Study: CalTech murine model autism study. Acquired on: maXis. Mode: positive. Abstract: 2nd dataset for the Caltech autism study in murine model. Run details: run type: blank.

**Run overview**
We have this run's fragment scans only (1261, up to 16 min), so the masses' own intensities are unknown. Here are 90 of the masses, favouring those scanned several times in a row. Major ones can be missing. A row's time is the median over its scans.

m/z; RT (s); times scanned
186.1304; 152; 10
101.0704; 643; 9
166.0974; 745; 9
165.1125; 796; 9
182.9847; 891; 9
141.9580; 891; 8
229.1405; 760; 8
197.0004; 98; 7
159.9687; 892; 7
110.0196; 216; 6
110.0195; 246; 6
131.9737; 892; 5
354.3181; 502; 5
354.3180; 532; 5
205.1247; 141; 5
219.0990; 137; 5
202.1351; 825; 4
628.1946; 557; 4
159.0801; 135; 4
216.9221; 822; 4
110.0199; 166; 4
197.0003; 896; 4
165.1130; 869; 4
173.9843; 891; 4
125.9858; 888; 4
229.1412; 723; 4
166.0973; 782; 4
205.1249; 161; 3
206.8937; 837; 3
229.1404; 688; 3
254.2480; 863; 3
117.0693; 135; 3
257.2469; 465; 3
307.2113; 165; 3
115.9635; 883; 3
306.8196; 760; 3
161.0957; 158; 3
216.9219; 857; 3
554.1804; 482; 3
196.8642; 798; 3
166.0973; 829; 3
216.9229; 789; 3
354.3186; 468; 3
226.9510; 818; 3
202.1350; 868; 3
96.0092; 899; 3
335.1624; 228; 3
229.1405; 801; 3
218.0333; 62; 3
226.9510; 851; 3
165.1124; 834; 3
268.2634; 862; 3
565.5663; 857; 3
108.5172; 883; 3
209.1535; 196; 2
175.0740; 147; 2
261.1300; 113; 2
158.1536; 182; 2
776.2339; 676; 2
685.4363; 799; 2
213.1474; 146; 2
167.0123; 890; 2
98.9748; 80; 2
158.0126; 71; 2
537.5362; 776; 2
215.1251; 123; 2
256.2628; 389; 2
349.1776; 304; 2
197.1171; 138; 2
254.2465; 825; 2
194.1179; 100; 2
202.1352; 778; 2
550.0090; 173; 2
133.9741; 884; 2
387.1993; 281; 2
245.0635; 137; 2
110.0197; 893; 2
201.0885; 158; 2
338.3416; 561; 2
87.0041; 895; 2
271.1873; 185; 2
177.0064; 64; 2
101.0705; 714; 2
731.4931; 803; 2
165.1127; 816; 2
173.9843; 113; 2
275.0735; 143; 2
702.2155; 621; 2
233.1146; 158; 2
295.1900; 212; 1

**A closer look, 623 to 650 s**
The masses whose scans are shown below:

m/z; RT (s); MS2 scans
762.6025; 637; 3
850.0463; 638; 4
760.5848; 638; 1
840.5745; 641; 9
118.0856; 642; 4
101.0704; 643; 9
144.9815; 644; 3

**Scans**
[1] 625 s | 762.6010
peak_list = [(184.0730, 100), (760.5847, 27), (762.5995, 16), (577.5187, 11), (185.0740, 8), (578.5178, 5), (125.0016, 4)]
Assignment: Lipid: PC 34:0 (C42H84NO8P, [M+H]+).
Fragment ions: m/z 184.0730 C5H15NO4P+; m/z 577.5187 C37H69O4+; m/z 762.5995 C42H85NO8P+ (precursor)

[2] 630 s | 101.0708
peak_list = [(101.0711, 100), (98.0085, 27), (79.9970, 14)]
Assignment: Best ion formula, uncertain: C4H9N2O+. A better scan would help confirm this.

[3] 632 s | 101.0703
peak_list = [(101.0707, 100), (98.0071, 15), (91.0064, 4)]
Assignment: Best ion formula, uncertain: C4H9N2O+. A better scan would help confirm this.

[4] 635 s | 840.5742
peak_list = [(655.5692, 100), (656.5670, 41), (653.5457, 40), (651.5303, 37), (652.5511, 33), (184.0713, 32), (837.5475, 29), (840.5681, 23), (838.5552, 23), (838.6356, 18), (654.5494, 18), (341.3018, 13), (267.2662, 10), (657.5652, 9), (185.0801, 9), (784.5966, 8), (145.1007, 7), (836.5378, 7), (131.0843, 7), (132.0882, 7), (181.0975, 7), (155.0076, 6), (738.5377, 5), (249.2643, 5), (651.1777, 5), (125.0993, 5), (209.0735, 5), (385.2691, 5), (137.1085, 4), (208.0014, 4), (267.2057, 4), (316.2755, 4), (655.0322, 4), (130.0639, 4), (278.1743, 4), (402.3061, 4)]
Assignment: Ion C46H83NO10P+, likely [M+H]+ of C46H82NO10P; structure open. Class: Glycerophospholipids.
Fragment ions: m/z 130.0639 C9H8N+; m/z 131.0843 C10H11+; m/z 145.1007 C11H13+; m/z 181.0975 C7H18O3P+; m/z 185.0801 C9H13O4+; m/z 267.2057 C13H32O3P+; m/z 267.2662 C18H35O+; m/z 278.1743 C16H24NO3+; m/z 341.3018 C21H41O3+; m/z 385.2691 C18H42O6P+; m/z 652.5511 C39H74NO6+; m/z 655.5692 C43H75O4+; m/z 657.5652 C39H77O7+; m/z 738.5377 C42H77NO7P+; m/z 840.5681 C46H83NO10P+ (precursor)

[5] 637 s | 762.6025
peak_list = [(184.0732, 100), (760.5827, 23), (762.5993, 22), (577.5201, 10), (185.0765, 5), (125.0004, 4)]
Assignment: phosphatidylcholine; PC 34:0; C42H84NO8P; [M+H]+.
Fragment ions: m/z 184.0732 C5H15NO4P+; m/z 577.5201 C37H69O4+; m/z 762.5993 C42H85NO8P+ (precursor)

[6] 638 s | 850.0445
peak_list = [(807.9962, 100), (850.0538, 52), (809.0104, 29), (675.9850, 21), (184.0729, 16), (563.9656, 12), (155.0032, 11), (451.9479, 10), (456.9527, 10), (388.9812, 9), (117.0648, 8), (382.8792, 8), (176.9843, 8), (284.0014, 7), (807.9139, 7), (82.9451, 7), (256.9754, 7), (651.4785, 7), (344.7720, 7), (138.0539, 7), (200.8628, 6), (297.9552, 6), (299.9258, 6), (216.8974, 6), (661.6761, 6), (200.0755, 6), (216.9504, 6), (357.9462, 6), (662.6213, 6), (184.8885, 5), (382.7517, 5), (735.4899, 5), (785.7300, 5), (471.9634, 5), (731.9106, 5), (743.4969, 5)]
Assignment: Losses from the precursor: C3H6 to 807.9962.

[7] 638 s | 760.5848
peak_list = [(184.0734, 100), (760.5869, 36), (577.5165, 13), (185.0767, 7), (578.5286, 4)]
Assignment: Fragments are those of a phosphatidylcholine. Mass fits PC 34:1, C42H82NO8P, as [M+H]+.
Fragment ions: m/z 184.0734 C5H15NO4P+; m/z 577.5165 C37H69O4+; m/z 760.5869 C42H83NO8P+ (precursor)

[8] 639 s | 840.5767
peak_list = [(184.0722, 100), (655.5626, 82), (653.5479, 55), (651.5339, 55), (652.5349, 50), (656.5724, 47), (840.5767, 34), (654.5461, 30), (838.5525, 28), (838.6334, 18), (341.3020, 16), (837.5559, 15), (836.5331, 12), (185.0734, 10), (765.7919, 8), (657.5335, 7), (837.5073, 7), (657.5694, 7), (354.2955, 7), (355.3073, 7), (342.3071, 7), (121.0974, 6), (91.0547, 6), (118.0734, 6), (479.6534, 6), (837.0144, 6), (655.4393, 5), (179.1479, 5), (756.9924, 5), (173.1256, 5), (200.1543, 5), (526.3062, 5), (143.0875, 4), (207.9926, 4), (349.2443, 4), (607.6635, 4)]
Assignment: Probably PS 40:4, C46H82NO10P, as [M+H]+.
Fragment ions: m/z 91.0547 C7H7+; m/z 184.0722 C5H15NO4P+; m/z 341.3020 C21H41O3+; m/z 655.5626 C43H75O4+; m/z 656.5724 C39H79NO4P+; m/z 840.5767 C46H83NO10P+ (precursor)

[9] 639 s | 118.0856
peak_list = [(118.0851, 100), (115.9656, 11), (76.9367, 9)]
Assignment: The ion is C5H12NO2+. A better scan would help confirm this.

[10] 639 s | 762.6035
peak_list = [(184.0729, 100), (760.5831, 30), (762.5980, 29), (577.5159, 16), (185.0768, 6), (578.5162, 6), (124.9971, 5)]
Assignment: phosphatidylcholine; PC 34:0; C42H84NO8P; [M+H]+.
Fragment ions: m/z 184.0729 C5H15NO4P+; m/z 577.5159 C37H69O4+; m/z 578.5162 C36H68NO4+; m/z 762.5980 C42H85NO8P+ (precursor)

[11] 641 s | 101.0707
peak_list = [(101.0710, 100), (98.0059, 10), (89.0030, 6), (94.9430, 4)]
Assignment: Ion C4H9N2O+, likely [M+H]+ of C4H8N2O; structure open.

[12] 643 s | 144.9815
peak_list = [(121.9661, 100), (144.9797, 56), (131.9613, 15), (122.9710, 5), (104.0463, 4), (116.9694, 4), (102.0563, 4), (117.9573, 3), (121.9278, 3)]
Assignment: Likely inorganic or metal-containing ion.

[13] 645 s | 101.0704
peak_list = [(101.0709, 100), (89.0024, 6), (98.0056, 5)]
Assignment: Best ion formula, uncertain: C4H9N2O+. A better scan would help confirm this.

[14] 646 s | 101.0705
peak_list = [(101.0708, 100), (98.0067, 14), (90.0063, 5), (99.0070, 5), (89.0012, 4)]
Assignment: Best ion formula, uncertain: C4H9N2O+.

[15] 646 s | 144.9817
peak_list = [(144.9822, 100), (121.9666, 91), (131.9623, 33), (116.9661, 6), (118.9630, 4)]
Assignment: Likely inorganic or metal-containing ion.

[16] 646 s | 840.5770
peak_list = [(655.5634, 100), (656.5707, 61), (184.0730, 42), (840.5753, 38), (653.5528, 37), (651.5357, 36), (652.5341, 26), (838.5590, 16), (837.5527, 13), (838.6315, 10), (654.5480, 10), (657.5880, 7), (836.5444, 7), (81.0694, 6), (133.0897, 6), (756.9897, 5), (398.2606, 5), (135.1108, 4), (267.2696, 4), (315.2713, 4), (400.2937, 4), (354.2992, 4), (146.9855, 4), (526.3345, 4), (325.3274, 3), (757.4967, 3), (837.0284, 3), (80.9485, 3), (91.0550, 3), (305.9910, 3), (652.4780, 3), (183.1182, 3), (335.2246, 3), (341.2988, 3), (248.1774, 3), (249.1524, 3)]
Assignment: Probably PS 40:4, C46H82NO10P, as [M+H]+.
Fragment ions: m/z 81.0694 C6H9+; m/z 184.0730 C5H15NO4P+; m/z 267.2696 C18H35O+; m/z 400.2937 C22H43NO3P+; m/z 653.5528 C43H73O4+; m/z 655.5634 C43H75O4+; m/z 656.5707 C39H79NO4P+; m/z 840.5753 C46H83NO10P+ (precursor)

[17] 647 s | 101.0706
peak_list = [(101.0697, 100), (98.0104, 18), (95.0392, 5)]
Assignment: Best ion formula, uncertain: C4H9N2O+. A better scan would help confirm this.

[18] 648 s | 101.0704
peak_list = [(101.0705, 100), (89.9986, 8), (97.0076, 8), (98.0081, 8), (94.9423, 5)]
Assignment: Best ion formula, uncertain: C4H9N2O+. A better scan would help confirm this.

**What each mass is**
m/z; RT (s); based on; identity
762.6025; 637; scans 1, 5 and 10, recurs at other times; PC 34:0, C42H84NO8P [M+H]+ (perhaps background, or a peak's tail)
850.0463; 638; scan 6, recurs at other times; unlabelled (perhaps background, or a peak's tail)
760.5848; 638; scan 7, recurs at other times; PC 34:1, C42H82NO8P [M+H]+ (perhaps background, or a peak's tail)
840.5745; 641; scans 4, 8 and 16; likely PS 40:4, C46H82NO10P [M+H]+
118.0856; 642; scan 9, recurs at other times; probably C5H12NO2+ (perhaps background, or a peak's tail)
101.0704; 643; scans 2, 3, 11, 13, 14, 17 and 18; probably C4H8N2O [M+H]+
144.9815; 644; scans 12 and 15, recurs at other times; probably an inorganic or metal-containing ion (perhaps background, or a peak's tail)